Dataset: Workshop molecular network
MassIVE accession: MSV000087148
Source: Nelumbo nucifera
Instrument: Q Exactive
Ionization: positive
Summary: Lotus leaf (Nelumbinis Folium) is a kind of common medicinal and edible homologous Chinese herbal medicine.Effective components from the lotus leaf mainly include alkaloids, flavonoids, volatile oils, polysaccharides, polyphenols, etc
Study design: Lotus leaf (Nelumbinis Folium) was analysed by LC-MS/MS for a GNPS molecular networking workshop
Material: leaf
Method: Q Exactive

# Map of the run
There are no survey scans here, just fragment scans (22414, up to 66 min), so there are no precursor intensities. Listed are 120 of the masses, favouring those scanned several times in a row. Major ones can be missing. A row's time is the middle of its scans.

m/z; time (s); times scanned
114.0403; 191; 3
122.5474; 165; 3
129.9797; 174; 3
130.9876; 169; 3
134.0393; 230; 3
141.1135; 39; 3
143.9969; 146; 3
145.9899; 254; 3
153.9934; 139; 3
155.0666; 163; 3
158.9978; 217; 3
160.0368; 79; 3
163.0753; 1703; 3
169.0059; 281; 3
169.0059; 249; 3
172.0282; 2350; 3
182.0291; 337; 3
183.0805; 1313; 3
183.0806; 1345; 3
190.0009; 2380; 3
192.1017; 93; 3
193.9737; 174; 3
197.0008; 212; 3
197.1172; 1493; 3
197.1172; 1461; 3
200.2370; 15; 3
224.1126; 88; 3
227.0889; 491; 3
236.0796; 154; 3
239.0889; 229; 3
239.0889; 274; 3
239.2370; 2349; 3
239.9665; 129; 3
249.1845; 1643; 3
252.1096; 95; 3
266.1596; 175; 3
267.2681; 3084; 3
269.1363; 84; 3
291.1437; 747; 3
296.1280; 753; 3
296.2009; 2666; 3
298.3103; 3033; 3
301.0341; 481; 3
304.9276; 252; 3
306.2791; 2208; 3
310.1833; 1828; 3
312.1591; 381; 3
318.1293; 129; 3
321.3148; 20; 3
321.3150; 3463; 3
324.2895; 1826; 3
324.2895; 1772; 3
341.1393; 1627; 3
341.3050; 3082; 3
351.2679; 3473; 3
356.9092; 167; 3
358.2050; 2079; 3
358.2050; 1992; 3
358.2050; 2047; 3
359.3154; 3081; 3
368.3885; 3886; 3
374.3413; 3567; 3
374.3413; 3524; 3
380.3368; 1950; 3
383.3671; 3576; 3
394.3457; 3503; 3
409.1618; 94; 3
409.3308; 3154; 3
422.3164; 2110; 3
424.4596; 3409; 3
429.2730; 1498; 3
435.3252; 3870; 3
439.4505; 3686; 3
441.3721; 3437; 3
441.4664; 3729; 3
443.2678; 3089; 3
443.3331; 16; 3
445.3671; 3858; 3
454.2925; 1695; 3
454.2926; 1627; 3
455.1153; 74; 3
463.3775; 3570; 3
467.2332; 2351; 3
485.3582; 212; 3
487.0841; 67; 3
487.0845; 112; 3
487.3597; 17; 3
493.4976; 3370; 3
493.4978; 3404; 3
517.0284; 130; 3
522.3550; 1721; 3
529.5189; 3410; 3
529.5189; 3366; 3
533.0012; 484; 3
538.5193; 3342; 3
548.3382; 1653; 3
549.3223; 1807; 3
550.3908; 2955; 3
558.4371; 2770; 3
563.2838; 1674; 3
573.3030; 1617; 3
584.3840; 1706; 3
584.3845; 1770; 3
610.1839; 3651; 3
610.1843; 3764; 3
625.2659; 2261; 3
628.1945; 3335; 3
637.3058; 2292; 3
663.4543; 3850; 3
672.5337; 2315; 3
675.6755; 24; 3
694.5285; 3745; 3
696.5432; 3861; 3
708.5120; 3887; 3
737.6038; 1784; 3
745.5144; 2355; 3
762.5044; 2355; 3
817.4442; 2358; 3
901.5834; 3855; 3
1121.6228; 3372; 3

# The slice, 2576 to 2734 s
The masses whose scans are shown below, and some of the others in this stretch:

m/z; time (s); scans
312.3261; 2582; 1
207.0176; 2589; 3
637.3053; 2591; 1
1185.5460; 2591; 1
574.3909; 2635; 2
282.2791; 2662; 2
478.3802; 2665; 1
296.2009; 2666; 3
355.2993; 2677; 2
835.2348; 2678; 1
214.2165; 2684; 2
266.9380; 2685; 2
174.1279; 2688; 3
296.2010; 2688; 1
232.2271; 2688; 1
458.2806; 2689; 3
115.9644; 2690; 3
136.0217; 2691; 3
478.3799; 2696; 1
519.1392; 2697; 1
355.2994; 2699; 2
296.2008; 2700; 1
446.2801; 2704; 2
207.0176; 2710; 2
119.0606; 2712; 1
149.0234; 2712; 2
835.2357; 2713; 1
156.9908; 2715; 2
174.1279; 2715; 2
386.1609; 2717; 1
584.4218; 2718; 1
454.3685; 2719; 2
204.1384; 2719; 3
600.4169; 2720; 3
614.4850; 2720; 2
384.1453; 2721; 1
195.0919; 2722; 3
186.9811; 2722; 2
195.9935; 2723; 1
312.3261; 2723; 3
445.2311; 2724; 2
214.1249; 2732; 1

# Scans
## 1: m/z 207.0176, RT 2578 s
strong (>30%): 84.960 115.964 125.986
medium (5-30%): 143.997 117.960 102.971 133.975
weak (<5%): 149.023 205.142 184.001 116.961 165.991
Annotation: Likely inorganic or metal-containing ion. Confidence 0.80.

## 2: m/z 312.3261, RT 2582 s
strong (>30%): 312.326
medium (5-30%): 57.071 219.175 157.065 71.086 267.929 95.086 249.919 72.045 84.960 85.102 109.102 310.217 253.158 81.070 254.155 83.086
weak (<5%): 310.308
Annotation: Ion C20H42NO+, likely [M+H]+ of C20H41NO; structure open.

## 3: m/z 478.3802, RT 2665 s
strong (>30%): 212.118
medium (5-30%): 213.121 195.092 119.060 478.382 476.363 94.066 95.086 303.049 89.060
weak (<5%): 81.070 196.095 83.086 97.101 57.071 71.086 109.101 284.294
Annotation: Ion C31H48N3O+, likely [M+H]+ of C31H47N3O; structure open. Confidence 0.90.
Peak formulas, by exact mass:
- 81.070 = C6H9+
- 94.066 = C6H8N+
- 95.086 = C7H11+
- 119.060 = C7H7N2+
- 195.092 = C13H11N2+
- 212.118 = C13H14N3+
- 478.382 = C31H48N3O+ precursor
Structure candidates for C31H47N3O [M+H]+, most likely first:
- CCCCCCCCCCCCCCCCCC(=O)NC(=Nc1ccccc1)Nc1ccccc1 (in silico): 20%
- other: 80%

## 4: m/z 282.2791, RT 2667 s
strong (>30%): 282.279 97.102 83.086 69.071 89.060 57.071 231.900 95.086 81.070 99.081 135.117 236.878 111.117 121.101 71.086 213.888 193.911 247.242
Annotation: Composition C18H36NO+; not identified further. Confidence 1.00.
Peak formulas, by exact mass:
- 57.071 = C4H9+
- 69.071 = C5H9+
- 71.086 = C5H11+
- 81.070 = C6H9+
- 83.086 = C6H11+
- 95.086 = C7H11+
- 97.102 = C7H13+
- 99.081 = C6H11O+
- 111.117 = C8H15+
- 121.101 = C9H13+
- 135.117 = C10H15+
- 247.242 = C18H31+ loss of H2O + NH3
- 282.279 = C18H36NO+ precursor

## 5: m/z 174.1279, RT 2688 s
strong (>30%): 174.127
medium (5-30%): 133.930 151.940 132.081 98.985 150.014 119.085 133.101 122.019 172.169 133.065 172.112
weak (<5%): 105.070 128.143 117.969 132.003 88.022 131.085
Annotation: Tentative composition C12H16N+. May be an in-source fragment.

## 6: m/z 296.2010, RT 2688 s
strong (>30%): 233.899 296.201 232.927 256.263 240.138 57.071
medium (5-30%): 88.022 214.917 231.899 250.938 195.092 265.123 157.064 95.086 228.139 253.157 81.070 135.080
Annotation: Precursor loses C4H8 to 240.138. By mass alone: 135.080 C9H11O+, 95.086 C7H11+, 81.070 C6H9+. Formula: undetermined. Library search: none.

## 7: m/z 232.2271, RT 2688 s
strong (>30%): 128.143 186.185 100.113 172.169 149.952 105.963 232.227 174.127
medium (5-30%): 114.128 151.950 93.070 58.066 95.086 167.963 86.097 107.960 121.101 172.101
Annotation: Tentative composition C13H30NO2+. Confidence 0.79.
Peak formulas, by exact mass:
- 58.066 = C3H8N+
- 86.097 = C5H12N+
- 93.070 = C7H9+
- 95.086 = C7H11+
- 100.113 = C6H14N+
- 114.128 = C7H16N+
- 121.101 = C9H13+
- 128.143 = C8H18N+
- 172.169 = C10H22NO+ loss of C3H8O
- 186.185 = C11H24NO+ loss of C2H6O
- 232.227 = C13H30NO2+ precursor

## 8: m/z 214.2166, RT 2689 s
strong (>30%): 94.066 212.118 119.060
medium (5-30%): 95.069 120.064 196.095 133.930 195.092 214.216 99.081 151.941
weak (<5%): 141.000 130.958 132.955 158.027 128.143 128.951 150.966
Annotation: Tentative composition C13H28NO+.

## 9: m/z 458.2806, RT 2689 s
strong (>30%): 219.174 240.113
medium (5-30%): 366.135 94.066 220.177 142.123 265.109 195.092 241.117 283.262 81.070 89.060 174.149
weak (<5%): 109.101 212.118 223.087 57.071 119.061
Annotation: By mass alone: 174.149 C9H20NO2+, 142.123 C8H16NO+, 94.066 C6H8N+, 89.060 C4H9O2+, 81.070 C6H9+. Formula: undetermined. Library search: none.

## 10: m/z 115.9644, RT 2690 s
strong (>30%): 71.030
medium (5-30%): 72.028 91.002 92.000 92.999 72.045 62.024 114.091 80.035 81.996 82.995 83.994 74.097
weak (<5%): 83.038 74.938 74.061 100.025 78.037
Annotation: Formula: undetermined. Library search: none.

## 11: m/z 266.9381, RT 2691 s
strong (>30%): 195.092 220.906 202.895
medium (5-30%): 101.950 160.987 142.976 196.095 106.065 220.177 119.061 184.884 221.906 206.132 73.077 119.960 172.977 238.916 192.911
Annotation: Formula: undetermined. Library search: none.

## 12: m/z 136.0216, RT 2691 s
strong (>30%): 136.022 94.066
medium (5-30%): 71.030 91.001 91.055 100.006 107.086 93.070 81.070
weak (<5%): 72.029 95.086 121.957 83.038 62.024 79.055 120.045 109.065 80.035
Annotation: Tentative composition C7H6NS+. This spectrum alone may not be enough to confirm it. Some main peaks are unassigned, so the spectrum may be mixed.

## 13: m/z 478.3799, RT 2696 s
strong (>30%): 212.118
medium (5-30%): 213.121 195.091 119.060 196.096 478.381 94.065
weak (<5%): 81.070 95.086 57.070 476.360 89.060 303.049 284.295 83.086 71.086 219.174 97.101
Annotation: Ion C31H48N3O+, likely [M+H]+ of C31H47N3O; structure open. Confidence 0.91. Class: Benzene and substituted derivatives.
Peak formulas, by exact mass:
- 81.070 = C6H9+
- 94.065 = C6H8N+
- 95.086 = C7H11+
- 119.060 = C7H7N2+
- 195.091 = C13H11N2+
- 212.118 = C13H14N3+
- 478.381 = C31H48N3O+ precursor
Structure candidates for C31H47N3O [M+H]+, most likely first:
- CCCCCCCCCCCCCCCCCC(=O)NC(=Nc1ccccc1)Nc1ccccc1 (in silico): 20%
- other: 80%

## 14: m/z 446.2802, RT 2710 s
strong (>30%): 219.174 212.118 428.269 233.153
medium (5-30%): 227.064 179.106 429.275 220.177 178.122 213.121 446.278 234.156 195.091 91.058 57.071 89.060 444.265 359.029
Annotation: By mass alone: 89.060 C4H9O2+. Formula: undetermined. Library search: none.

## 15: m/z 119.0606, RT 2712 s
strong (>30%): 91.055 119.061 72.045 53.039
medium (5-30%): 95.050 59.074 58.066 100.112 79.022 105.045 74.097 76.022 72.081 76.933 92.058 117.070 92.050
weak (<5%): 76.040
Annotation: Tentative composition C7H7N2+. This spectrum alone may not be enough to confirm it.

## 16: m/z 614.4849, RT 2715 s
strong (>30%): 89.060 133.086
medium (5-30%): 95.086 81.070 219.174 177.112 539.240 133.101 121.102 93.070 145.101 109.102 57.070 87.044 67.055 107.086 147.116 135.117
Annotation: By mass alone: 145.101 C11H13+, 135.117 C10H15+, 133.101 C10H13+, 133.086 C6H13O3+, 121.102 C9H13+, 109.102 C8H13+, 107.086 C8H11+, 95.086 C7H11+, 93.070 C7H9+, 89.060 C4H9O2+, 87.044 C4H7O2+, 81.070 C6H9+. Commonly read as 133.086 (polyethylene glycol unit), 89.060 (polyethylene glycol unit), though other structures fit. Formula: undetermined. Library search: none.

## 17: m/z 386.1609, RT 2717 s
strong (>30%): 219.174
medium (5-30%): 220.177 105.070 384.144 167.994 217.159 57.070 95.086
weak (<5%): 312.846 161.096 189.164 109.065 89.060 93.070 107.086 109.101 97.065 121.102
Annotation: Tentative composition C22H28NOS2+. Confidence 0.78.
Peak formulas, by exact mass:
- 57.070 = C4H9+
- 95.086 = C7H11+
- 105.070 = C8H9+
- 161.096 = C11H13O+
- 167.994 = C7H6NS2+
- 189.164 = C14H21+
- 217.159 = C15H21O+
- 219.174 = C15H23O+

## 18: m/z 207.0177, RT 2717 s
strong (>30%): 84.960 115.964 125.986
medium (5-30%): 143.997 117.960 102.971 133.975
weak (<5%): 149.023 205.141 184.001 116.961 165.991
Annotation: Likely inorganic or metal-containing ion. Confidence 0.80.

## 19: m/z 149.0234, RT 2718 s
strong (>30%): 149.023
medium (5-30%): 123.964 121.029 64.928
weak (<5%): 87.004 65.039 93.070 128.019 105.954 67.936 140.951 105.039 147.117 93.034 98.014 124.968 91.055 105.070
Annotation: Tentative composition C8H5O3+. May be an in-source fragment.

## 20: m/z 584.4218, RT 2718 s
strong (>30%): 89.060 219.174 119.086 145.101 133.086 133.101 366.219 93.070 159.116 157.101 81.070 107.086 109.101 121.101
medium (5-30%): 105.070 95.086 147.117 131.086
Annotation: By mass alone: 157.101 C12H13+, 147.117 C11H15+, 145.101 C11H13+, 133.101 C10H13+, 133.086 C6H13O3+, 131.086 C10H11+, 121.101 C9H13+, 119.086 C9H11+, 109.101 C8H13+, 107.086 C8H11+, 105.070 C8H9+, 95.086 C7H11+, 93.070 C7H9+, 89.060 C4H9O2+. Commonly read as 133.086 (polyethylene glycol unit), 89.060 (polyethylene glycol unit), though other structures fit. Formula: undetermined. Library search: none.

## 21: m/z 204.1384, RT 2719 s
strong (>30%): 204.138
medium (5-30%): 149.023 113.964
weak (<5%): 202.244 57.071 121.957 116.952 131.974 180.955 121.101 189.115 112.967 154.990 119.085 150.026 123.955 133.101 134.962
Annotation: Tentative composition C13H18NO+.

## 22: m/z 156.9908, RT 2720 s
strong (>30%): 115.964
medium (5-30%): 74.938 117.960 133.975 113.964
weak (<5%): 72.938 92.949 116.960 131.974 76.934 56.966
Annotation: Likely inorganic or metal-containing ion. Confidence 0.80.

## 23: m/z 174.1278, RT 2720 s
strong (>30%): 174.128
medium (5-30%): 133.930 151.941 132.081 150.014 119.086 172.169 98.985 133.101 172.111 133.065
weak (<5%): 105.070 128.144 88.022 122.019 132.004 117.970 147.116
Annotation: Precursor loses HCN to 147.116, C3H6 to 132.081. By mass alone: 133.101 C10H13+, 132.081 C9H10N+, 119.086 C9H11+, 105.070 C8H9+. Formula: undetermined. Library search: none.

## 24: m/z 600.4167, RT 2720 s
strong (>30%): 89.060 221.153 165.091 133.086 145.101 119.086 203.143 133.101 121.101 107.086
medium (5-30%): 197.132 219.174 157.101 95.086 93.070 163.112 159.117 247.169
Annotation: By mass alone: 163.112 C11H15O+, 159.117 C12H15+, 157.101 C12H13+, 145.101 C11H13+, 133.101 C10H13+, 133.086 C6H13O3+, 121.101 C9H13+, 119.086 C9H11+, 107.086 C8H11+, 95.086 C7H11+, 93.070 C7H9+, 89.060 C4H9O2+. Commonly read as 133.086 (polyethylene glycol unit), 89.060 (polyethylene glycol unit), though other structures fit. Formula: undetermined. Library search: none.

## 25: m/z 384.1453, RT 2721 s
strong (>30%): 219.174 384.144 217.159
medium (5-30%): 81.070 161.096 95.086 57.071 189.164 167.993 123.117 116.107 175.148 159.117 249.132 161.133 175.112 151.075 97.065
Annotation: By mass alone: 161.133 C12H17+, 159.117 C12H15+, 123.117 C9H15+, 116.107 C6H14NO+, 97.065 C6H9O+, 95.086 C7H11+, 81.070 C6H9+. Formula: undetermined. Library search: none.

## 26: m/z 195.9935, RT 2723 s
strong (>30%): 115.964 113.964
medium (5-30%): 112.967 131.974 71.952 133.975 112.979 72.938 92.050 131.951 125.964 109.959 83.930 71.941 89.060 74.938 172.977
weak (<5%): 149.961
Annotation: Likely inorganic or metal-containing ion. Confidence 0.80.

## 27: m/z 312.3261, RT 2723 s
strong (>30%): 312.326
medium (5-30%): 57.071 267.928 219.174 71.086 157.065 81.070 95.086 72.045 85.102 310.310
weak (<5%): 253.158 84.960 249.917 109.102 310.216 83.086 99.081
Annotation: Ion C20H42NO+, likely [M+H]+ of C20H41NO; structure open.

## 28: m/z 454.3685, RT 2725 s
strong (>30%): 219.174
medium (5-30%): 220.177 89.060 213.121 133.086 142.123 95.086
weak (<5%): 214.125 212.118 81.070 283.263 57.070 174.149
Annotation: Tentative composition C30H48NO2+. Confidence 0.51.
Peak formulas, by exact mass:
- 95.086 = C7H11+
- 142.123 = C8H16NO+
- 219.174 = C15H23O+

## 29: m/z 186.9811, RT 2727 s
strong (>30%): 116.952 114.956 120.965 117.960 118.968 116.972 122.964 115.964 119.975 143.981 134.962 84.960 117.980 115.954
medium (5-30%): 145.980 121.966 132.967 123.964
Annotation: Likely inorganic or metal-containing ion. Confidence 0.80.

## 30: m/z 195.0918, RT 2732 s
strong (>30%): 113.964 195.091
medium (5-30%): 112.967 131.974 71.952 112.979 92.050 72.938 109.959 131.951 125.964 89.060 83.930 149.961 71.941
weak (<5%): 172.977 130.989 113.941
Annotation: Composition C13H11N2+; not identified further. May be an in-source fragment. Some main peaks are unassigned, so the spectrum may be mixed.

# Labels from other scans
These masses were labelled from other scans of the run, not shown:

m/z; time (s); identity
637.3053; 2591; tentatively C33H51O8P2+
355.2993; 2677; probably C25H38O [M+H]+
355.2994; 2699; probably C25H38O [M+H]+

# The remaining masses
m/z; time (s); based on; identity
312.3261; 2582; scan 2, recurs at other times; probably C20H41NO [M+H]+ (perhaps background, or a peak's tail)
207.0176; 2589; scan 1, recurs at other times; probably an inorganic or metal-containing ion (perhaps background, or a peak's tail)
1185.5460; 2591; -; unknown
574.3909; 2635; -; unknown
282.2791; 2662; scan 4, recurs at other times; C18H36NO+ (perhaps background, or a peak's tail)
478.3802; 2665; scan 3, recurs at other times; probably C31H47N3O [M+H]+ (perhaps background, or a peak's tail)
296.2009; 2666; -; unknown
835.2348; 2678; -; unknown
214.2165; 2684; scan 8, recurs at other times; tentatively C13H28NO+ (perhaps background, or a peak's tail)
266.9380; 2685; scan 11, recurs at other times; unknown (perhaps background, or a peak's tail)
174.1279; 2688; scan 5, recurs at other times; tentatively C12H16N+ (perhaps background, or a peak's tail)
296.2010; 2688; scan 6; unknown
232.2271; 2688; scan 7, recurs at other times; tentatively C13H30NO2+ (perhaps background, or a peak's tail)
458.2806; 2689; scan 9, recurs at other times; unknown (perhaps background, or a peak's tail)
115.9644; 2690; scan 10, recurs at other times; unknown (perhaps background, or a peak's tail)
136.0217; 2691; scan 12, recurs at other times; tentatively C7H6NS+ (the spectrum may be mixed) (perhaps background, or a peak's tail)
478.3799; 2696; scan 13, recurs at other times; probably C31H47N3O [M+H]+ (perhaps background, or a peak's tail)
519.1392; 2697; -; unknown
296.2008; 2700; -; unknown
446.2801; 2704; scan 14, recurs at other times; unknown (perhaps background, or a peak's tail)
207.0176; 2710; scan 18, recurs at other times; probably an inorganic or metal-containing ion (perhaps background, or a peak's tail)
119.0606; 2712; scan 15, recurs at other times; tentatively C7H7N2+ (perhaps background, or a peak's tail)
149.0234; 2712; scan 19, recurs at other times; tentatively C8H5O3+ (perhaps background, or a peak's tail)
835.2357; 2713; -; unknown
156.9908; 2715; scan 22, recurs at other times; probably an inorganic or metal-containing ion (perhaps background, or a peak's tail)
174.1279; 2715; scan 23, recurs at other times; unknown (perhaps background, or a peak's tail)
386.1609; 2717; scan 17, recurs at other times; tentatively C22H28NOS2+ (perhaps background, or a peak's tail)
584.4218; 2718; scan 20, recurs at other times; unknown (perhaps background, or a peak's tail)
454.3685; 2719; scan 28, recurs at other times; tentatively C30H48NO2+ (perhaps background, or a peak's tail)
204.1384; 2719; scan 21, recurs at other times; tentatively C13H18NO+ (perhaps background, or a peak's tail)
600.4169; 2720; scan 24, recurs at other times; unknown (perhaps background, or a peak's tail)
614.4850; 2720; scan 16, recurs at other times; unknown (perhaps background, or a peak's tail)
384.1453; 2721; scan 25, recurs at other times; unknown (perhaps background, or a peak's tail)
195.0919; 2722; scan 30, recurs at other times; probably C13H11N2+ (the spectrum may be mixed) (perhaps background, or a peak's tail)
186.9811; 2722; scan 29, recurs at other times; probably an inorganic or metal-containing ion (perhaps background, or a peak's tail)
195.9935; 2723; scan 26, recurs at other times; probably an inorganic or metal-containing ion (perhaps background, or a peak's tail)
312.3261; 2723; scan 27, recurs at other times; probably C20H41NO [M+H]+ (perhaps background, or a peak's tail)
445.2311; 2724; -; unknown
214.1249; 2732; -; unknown